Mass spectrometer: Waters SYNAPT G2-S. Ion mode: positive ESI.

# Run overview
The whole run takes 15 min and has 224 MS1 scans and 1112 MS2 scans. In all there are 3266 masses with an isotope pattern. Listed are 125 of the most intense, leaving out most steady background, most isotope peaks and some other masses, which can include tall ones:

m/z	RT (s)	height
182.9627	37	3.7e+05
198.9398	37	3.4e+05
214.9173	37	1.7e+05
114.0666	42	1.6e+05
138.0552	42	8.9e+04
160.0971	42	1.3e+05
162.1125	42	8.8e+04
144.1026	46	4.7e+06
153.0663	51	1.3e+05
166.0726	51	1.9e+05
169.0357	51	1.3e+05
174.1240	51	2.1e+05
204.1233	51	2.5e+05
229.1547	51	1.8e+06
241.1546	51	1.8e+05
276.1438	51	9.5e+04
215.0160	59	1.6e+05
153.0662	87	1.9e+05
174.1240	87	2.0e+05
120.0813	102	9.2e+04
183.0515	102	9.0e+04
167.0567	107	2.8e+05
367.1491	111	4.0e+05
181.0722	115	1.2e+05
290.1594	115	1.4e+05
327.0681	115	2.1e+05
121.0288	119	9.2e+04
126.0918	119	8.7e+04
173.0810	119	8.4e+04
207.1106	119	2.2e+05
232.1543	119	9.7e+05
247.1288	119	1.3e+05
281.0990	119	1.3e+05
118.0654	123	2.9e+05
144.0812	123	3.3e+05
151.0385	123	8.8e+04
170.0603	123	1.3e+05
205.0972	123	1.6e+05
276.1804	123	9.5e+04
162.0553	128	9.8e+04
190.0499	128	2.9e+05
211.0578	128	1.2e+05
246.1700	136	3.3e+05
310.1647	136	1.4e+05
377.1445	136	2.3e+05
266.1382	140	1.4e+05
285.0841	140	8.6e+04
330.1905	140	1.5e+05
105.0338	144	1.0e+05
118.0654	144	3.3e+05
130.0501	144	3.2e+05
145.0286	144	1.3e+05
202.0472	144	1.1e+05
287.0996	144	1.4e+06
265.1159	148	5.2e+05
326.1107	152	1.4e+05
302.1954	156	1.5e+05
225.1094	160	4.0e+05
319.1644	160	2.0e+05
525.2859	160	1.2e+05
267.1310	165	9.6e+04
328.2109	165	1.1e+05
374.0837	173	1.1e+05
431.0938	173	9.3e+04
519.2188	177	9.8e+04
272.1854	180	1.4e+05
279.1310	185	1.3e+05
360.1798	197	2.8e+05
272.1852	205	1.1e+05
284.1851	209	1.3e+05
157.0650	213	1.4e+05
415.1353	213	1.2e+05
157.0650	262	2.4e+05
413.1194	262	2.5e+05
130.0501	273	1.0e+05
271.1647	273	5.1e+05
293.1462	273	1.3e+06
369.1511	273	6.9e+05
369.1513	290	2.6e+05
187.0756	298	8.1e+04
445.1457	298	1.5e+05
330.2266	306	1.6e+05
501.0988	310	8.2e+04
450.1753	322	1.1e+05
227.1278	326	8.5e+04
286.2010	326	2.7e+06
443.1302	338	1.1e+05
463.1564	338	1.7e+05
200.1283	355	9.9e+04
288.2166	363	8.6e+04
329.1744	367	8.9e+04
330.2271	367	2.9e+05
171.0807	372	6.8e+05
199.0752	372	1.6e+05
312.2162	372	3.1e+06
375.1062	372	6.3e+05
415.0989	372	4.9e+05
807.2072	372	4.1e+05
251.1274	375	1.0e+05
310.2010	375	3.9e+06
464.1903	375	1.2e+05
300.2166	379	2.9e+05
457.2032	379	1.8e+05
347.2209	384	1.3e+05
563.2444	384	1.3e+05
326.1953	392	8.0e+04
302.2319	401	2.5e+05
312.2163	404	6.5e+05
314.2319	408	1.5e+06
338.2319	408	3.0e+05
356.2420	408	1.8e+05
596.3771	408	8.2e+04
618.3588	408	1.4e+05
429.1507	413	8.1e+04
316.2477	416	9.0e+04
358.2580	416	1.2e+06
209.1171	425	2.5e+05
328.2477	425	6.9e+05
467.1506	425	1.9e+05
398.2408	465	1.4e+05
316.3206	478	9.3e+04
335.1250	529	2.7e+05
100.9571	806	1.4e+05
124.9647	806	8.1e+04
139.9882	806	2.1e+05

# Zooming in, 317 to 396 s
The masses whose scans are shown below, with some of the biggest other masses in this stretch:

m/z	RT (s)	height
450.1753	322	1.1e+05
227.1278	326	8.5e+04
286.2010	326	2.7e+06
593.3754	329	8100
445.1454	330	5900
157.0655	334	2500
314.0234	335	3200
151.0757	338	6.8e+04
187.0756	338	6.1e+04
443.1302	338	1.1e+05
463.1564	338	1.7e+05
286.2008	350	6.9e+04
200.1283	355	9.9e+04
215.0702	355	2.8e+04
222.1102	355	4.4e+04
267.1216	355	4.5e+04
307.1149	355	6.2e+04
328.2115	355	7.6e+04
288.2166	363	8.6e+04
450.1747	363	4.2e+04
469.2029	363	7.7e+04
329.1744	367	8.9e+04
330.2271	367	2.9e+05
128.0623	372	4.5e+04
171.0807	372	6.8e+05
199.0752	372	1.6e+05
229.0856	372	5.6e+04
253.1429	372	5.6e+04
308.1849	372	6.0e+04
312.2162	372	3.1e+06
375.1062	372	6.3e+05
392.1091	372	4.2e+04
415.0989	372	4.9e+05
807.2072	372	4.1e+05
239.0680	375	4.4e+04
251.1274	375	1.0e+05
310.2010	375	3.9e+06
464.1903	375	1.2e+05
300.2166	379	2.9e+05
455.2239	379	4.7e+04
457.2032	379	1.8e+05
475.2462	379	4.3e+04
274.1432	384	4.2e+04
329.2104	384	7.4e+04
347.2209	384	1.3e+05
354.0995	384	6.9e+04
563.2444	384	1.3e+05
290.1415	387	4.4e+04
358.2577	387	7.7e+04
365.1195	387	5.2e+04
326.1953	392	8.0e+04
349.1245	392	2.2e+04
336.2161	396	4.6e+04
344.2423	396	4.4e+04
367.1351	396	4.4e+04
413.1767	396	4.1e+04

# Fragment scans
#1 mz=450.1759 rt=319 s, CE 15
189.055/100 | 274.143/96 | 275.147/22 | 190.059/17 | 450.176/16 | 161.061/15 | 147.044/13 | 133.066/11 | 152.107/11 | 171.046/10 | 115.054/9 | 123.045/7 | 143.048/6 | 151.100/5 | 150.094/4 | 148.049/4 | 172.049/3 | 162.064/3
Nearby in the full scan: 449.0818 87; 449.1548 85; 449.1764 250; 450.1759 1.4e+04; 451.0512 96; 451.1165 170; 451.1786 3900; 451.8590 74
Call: Likely formula C22H27NO9 ([M+H]+, ion C22H28NO9+). Likely class: Organooxygen compounds.
Chance of each structure for C22H27NO9 [M+H]+:
  O=C(O)C1OC(Oc2cc(C=CC=CC(=O)N3CCCCC3)ccc2O)C(O)C(O)C1O 0.17
  O=C(O)C1OC(Oc2ccc(C=CC=CC(=O)N3CCCCC3)cc2O)C(O)C(O)C1O (in silico) 0.06
  other 0.77
Peaks:
  115.054 C9H7+
  123.045 C7H7O2+
  133.066 C9H9O+
  147.044 C9H7O2+
  152.107 C9H14NO+
  161.061 C10H9O2+
  189.055 C11H9O3+
  274.143 C16H20NO3+
  450.176 precursor

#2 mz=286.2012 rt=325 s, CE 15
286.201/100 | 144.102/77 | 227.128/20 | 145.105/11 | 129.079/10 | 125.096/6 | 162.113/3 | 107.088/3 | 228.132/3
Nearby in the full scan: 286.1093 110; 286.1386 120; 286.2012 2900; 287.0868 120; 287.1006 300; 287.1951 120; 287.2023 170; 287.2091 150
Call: Composition C15H28NO4+; not identified further. Likely class: Fatty Acyls.
Peaks:
  125.096 C8H13O+
  144.102 C7H14NO2+
  162.113 C7H16NO3+
  227.128 C12H19O4+ (loss of C3H9N)
  286.201 precursor

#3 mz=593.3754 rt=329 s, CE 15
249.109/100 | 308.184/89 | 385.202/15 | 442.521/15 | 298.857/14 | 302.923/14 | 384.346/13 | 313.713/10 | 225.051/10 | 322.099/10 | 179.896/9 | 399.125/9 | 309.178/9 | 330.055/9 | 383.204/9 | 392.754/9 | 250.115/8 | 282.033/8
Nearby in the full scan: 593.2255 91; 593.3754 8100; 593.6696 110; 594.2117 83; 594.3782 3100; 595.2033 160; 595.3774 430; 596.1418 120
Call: Composition C30H54N2NaO8+; not identified further. Likely class: Fatty Acyls. Another ion of the same compound would help confirm this.
Peaks:
  309.178 C14H26N2NaO4+
  384.346 C23H46NO3+

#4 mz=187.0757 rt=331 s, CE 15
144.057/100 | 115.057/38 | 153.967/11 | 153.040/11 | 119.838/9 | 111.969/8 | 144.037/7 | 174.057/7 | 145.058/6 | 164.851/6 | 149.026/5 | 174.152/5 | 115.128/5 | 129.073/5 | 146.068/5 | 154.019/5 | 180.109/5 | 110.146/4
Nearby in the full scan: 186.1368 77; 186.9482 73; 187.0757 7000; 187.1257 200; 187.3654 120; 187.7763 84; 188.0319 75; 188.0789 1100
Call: Tentative composition C12H11O2+.

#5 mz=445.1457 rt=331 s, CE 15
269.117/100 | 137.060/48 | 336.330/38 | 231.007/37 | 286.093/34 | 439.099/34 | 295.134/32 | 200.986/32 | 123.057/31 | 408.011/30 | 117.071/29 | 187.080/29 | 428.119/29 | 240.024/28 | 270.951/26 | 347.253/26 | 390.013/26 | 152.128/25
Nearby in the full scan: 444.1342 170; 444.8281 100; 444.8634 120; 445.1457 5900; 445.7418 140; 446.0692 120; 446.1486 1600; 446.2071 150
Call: Composition C21H26NaO9+; not identified further. Another ion of the same compound would help confirm this. Much of the strong signal is not assigned to this ion.

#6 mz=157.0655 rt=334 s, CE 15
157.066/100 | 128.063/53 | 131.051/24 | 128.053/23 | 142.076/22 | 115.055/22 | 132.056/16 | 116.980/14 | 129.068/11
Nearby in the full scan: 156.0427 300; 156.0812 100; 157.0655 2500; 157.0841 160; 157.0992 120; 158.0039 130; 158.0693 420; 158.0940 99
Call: Mass differences fit C2H2O to 115.055. Fragments with one fitting formula: 115.055 C9H7+.

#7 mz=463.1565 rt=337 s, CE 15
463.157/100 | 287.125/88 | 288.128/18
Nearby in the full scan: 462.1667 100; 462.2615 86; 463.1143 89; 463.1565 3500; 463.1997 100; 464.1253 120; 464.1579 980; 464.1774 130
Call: Likely formula C21H28O10 ([M+Na]+, ion C21H28NaO10+).
Chance of each structure for C21H28O10 [M+Na]+:
  gamma-CEHC glucuronide, Cc1c(OC2OC(C(=O)O)C(O)C(O)C2O)cc2c(c1C)OC(C)(CCC(=O)O)CC2 0.44
  other 0.56
Peaks:
  287.125 C15H20NaO4+
  463.157 precursor

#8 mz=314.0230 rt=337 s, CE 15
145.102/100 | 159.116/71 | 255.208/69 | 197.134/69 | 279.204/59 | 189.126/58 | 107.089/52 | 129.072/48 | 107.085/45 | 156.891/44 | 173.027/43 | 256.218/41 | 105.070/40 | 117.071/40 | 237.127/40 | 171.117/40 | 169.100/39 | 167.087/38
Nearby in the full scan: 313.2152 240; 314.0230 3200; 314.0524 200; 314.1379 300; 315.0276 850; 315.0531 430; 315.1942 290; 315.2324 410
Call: Fragments with one fitting formula: 105.070 C8H9+.

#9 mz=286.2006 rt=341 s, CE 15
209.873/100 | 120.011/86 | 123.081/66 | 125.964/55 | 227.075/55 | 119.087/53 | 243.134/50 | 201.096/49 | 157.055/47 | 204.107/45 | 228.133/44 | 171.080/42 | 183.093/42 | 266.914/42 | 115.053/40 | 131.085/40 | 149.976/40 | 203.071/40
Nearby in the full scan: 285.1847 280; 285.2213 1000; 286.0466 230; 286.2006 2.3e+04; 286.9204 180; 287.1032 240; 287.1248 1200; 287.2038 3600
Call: Tentative composition C15H28NO4+. A better scan would help confirm this. Much of the strong signal is not assigned to this ion.

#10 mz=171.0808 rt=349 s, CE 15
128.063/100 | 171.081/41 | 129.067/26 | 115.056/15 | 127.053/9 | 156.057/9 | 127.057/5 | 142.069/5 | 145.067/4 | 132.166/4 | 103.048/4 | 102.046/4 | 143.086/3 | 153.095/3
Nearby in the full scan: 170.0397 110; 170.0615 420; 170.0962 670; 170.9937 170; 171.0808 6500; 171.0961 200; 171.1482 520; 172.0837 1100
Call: Candidate ion formulas, none certain: C12H11O+, score 0.95.

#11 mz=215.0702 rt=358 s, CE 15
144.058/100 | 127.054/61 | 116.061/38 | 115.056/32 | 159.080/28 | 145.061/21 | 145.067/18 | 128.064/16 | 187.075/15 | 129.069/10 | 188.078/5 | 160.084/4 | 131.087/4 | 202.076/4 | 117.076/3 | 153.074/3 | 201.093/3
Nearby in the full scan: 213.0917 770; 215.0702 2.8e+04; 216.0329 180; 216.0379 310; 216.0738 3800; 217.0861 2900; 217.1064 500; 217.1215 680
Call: Tentative composition C13H11O3+.
Peaks:
  115.056 C9H7+
  127.054 C10H7+ (loss of C3H4O3)
  129.069 C10H9+ (loss of C3H2O3)
  159.080 C11H11O+ (loss of C2O2)
  187.075 C12H11O2+ (loss of CO)

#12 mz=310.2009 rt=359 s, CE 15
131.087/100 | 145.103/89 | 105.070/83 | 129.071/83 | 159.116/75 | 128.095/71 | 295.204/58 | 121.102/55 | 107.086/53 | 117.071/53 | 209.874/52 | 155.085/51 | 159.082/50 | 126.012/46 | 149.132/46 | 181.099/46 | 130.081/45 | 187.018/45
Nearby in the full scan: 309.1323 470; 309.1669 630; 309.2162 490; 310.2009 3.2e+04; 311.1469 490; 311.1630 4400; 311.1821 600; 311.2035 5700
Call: Composition C17H28NO4+; not identified further.
Peaks:
  105.070 C8H9+
  107.086 C8H11+
  117.071 C9H9+
  121.102 C9H13+
  129.071 C10H9+
  131.087 C10H11+
  149.132 C11H17+
  155.085 C12H11+
  159.116 C12H15+

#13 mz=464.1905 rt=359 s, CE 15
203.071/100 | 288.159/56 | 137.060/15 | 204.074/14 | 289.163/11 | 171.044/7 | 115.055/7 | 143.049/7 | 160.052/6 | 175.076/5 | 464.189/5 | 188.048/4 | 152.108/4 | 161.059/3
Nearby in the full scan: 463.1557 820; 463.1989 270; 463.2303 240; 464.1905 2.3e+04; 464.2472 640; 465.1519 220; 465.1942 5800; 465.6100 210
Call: Likely formula C23H29NO9 ([M+H]+, ion C23H30NO9+). Likely class: Organooxygen compounds.
Chance of each structure for C23H29NO9 [M+H]+:
  COc1cc(C=CC=CC(=O)N2CCCCC2)ccc1OC1OC(C(=O)O)C(O)C(O)C1O (in silico) 0.21
  COc1ccc(C=CC=CC(=O)N2CCCCC2)cc1OC1OC(C(=O)O)C(O)C(O)C1O (in silico) 0.03
  other 0.76
Peaks:
  115.055 C9H7+
  137.060 C8H9O2+
  143.049 C10H7O+
  171.044 C11H7O2+
  175.076 C11H11O2+
  203.071 C12H11O3+
  288.159 C17H22NO3+
  464.189 precursor

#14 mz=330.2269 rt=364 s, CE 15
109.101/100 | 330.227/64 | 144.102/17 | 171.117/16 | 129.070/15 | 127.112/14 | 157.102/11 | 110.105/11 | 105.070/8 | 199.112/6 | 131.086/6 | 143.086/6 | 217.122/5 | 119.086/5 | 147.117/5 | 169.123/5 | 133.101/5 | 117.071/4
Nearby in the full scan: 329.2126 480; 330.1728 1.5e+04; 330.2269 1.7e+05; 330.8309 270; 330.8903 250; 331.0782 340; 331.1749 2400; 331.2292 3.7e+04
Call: Composition C17H32NO5+; not identified further.
Peaks:
  105.070 C8H9+
  109.101 C8H13+
  117.071 C9H9+
  119.086 C9H11+
  127.112 C8H15O+
  129.070 C10H9+
  131.086 C10H11+
  133.101 C10H13+
  143.086 C11H11+
  144.102 C7H14NO2+
  147.117 C11H15+
  157.102 C12H13+
  169.123 C10H17O2+
  171.117 C13H15+
  199.112 C14H15O+
  217.122 C14H17O2+
  330.227 precursor

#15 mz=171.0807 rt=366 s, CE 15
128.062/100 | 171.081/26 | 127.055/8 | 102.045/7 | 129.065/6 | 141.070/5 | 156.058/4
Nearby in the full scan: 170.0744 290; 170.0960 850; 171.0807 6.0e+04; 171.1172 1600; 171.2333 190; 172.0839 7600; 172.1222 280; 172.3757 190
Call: Composition C12H11O+; not identified further.
Peaks:
  127.055 C10H7+ (loss of C2H4O)
  141.070 C11H9+ (loss of CH2O)
  171.081 precursor

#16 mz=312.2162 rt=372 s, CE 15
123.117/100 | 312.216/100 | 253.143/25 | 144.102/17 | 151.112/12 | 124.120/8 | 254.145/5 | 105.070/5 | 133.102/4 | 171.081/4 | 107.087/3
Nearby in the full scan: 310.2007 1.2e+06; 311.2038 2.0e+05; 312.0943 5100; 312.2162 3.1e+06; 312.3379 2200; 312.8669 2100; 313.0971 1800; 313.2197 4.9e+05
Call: Composition C17H30NO4+; not identified further.
Chance of each structure for C17H29NO4 [M+H]+:
  CC(C)=CCCC(C)=CC(=O)OC(CC(=O)[O-])C[N+](C)(C)C 0.23
  other 0.77
Peaks:
  105.070 C8H9+
  123.117 C9H15+
  133.102 C10H13+
  144.102 C7H14NO2+
  151.112 C10H15O+
  253.143 C14H21O4+ (loss of C3H9N)
  312.216 precursor

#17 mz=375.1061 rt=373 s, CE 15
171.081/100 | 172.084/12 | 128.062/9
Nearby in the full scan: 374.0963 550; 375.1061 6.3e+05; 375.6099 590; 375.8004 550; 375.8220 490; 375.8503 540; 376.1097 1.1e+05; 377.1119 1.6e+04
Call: Likely formula C19H18O8 ([M+H]+, ion C19H19O8+). A better scan would help confirm this.
Chance of each structure for C19H18O8 [M+H]+:
  Gardenin D, COc1ccc(-c2cc(=O)c3c(O)c(OC)c(OC)c(OC)c3o2)cc1O 0.05
  8-Methoxycirsilineol, COc1cc(-c2cc(=O)c3c(O)c(OC)c(OC)c(OC)c3o2)ccc1O 0.05
  8,3'-Dihydroxy-5,6,7,4'-tetramethoxyflavone, COc1ccc(-c2cc(=O)c3c(OC)c(OC)c(OC)c(O)c3o2)cc1O 0.03
  other 0.87
Peaks:
  171.081 C12H11O+

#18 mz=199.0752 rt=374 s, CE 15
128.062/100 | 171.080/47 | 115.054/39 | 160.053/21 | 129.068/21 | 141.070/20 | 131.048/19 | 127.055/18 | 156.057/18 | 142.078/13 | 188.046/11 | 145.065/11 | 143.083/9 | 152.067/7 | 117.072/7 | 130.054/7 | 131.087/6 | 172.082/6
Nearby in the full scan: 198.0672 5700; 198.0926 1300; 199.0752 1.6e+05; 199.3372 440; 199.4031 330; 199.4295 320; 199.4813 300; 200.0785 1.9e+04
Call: Composition C13H11O2+; not identified further.
Peaks:
  115.054 C9H7+ (loss of C4H4O2)
  127.055 C10H7+ (loss of C3H4O2)
  131.048 C9H7O+ (loss of C4H4O)
  141.070 C11H9+ (loss of C2H2O2)
  145.065 C10H9O+ (loss of C3H2O)
  171.080 C12H11O+ (loss of CO)

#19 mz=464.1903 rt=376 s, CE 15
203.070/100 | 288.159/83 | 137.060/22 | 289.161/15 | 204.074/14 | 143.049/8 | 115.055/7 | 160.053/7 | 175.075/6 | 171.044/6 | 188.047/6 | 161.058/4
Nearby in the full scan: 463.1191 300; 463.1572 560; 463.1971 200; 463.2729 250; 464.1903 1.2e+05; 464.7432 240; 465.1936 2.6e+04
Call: Likely formula C23H29NO9 ([M+H]+, ion C23H30NO9+). Likely class: Organooxygen compounds.
Chance of each structure for C23H29NO9 [M+H]+:
  COc1cc(C=CC=CC(=O)N2CCCCC2)ccc1OC1OC(C(=O)O)C(O)C(O)C1O (in silico) 0.21
  COc1ccc(C=CC=CC(=O)N2CCCCC2)cc1OC1OC(C(=O)O)C(O)C(O)C1O (in silico) 0.03
  other 0.76
Peaks:
  115.055 C9H7+
  137.060 C8H9O2+
  143.049 C10H7O+
  161.058 C10H9O2+
  171.044 C11H7O2+
  175.075 C11H11O2+
  203.070 C12H11O3+
  288.159 C17H22NO3+

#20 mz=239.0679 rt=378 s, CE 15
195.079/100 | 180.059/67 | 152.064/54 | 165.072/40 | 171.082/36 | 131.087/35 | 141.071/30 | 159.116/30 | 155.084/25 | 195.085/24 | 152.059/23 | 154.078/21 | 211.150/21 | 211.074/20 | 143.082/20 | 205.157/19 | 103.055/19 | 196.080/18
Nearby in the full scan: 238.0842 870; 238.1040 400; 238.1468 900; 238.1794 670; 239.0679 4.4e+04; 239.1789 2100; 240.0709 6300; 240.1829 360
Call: Tentative composition C13H12NaO3+.

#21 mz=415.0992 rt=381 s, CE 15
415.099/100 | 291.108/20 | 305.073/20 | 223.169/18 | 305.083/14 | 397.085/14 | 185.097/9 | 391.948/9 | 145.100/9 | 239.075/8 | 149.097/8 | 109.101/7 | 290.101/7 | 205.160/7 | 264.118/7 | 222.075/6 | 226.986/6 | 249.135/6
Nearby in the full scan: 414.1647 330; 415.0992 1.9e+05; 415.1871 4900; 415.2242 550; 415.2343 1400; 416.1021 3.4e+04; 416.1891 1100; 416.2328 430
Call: Candidate ion formulas, none certain: C17H23N2O6S2+, score 0.13.

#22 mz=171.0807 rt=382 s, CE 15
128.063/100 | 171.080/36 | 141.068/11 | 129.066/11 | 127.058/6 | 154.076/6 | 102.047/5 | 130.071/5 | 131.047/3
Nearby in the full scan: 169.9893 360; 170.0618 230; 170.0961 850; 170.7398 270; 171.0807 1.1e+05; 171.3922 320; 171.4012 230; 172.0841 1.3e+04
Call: Elutes with scan 17, whose fragments include this mass, so it may be a piece broken off in the ion source. From this scan alone: Tentative composition C12H11O+. This spectrum alone may not be enough to confirm it.

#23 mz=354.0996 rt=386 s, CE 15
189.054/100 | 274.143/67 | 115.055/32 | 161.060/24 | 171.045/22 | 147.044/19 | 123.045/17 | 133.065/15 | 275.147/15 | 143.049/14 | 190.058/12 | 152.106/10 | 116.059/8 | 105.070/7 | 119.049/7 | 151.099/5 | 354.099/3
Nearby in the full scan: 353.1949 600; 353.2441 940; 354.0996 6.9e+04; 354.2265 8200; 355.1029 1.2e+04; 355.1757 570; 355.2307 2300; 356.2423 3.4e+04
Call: Likely formula C16H19NO6S ([M+H]+, ion C16H20NO6S+).
Chance of each structure for C16H19NO6S [M+H]+:
  O=C(C=CC=Cc1ccc(O)c(OS(=O)(=O)O)c1)N1CCCCC1 (in silico) 0.08
  O=C(C=CC=Cc1ccc(OS(=O)(=O)O)c(O)c1)N1CCCCC1 (in silico) 0.07
  other 0.85
Peaks:
  105.070 C8H9+
  115.055 C9H7+
  119.049 C8H7O+
  123.045 C7H7O2+
  133.065 C9H9O+
  143.049 C10H7O+
  147.044 C9H7O2+
  152.106 C9H14NO+
  161.060 C10H9O2+
  171.045 C11H7O2+
  189.054 C11H9O3+
  274.143 C16H20NO3+ (loss of SO3)
  354.099 precursor

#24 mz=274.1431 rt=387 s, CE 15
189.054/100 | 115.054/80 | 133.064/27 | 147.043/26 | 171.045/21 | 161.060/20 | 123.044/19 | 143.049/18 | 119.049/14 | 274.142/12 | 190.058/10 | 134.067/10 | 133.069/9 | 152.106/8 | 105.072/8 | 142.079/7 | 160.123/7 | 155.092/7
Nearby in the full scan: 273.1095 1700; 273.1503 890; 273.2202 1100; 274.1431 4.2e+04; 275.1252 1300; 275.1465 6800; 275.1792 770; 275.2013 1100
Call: Comes out with scan 23, whose fragments include this mass, so it may be a piece formed before the scan. Going by this scan only: Composition C16H20NO3+; not identified further.
Peaks:
  115.054 C9H7+
  119.049 C8H7O+
  123.044 C7H7O2+
  133.064 C9H9O+
  143.049 C10H7O+
  147.043 C9H7O2+
  152.106 C9H14NO+
  161.060 C10H9O2+
  171.045 C11H7O2+
  189.054 C11H9O3+ (loss of C5H11N)
  274.142 precursor

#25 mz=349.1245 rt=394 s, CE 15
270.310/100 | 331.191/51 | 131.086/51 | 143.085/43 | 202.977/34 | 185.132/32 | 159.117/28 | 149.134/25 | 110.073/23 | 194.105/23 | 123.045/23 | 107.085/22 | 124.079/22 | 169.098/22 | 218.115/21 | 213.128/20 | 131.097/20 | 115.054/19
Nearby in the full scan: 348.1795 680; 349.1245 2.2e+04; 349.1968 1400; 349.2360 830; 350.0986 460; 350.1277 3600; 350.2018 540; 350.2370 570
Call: Fragments with one fitting formula: 149.134 C11H17+, 143.085 C11H11+, 131.086 C10H11+.

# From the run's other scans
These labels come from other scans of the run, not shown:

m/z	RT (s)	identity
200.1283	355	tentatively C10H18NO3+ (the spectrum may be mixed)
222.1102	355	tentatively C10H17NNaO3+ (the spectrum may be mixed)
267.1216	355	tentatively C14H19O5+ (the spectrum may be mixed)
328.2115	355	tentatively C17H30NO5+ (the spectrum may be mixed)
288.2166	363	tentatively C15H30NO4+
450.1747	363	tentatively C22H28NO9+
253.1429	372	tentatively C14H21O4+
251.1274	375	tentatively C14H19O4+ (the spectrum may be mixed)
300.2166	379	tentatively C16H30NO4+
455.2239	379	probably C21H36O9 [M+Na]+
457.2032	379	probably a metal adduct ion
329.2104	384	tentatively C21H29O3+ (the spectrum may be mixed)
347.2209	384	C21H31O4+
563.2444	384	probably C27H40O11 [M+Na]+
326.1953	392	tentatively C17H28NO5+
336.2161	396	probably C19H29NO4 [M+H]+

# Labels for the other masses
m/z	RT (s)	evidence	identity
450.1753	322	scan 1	probably C22H27NO9 [M+H]+
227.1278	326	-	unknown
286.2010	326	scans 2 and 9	C15H28NO4+
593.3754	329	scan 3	probably C30H54N2NaO8+
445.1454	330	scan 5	probably C21H26NaO9+ (the spectrum may be mixed)
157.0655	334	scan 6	unknown
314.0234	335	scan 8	unknown
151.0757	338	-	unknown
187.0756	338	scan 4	tentatively C12H11O2+
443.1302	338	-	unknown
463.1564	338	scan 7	probably C21H28O10 [M+Na]+
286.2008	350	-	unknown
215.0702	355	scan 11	tentatively C13H11O3+
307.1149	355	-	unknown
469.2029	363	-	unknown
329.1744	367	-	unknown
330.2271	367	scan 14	C17H32NO5+
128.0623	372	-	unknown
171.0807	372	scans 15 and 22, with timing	C12H11O+, probably an in-source fragment of the molecule that gives 375.1062 (C19H18O8)
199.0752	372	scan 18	C13H11O2+
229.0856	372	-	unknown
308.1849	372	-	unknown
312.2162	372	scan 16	C17H30NO4+
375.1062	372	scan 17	probably C19H18O8 [M+H]+
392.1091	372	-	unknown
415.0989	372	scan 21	unknown
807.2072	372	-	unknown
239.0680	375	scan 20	tentatively C13H12NaO3+
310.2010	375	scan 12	C17H28NO4+
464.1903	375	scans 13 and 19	probably C23H29NO9 [M+H]+
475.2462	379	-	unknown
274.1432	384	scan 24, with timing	C16H20NO3+, probably an in-source fragment of the molecule that gives 354.0995 (C16H19NO6S)
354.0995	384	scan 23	probably C16H19NO6S [M+H]+
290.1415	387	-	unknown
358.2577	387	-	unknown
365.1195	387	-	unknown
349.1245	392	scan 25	unknown
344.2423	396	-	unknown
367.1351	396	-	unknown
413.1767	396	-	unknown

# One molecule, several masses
- At 372 s, 2 masses probably come from one molecule, C19H18O8: 375.1062 [M+H]+ and 171.0807 fragment.
- At 384 s, 2 masses probably come from one molecule, C16H19NO6S: 354.0995 [M+H]+ and 274.1432 fragment.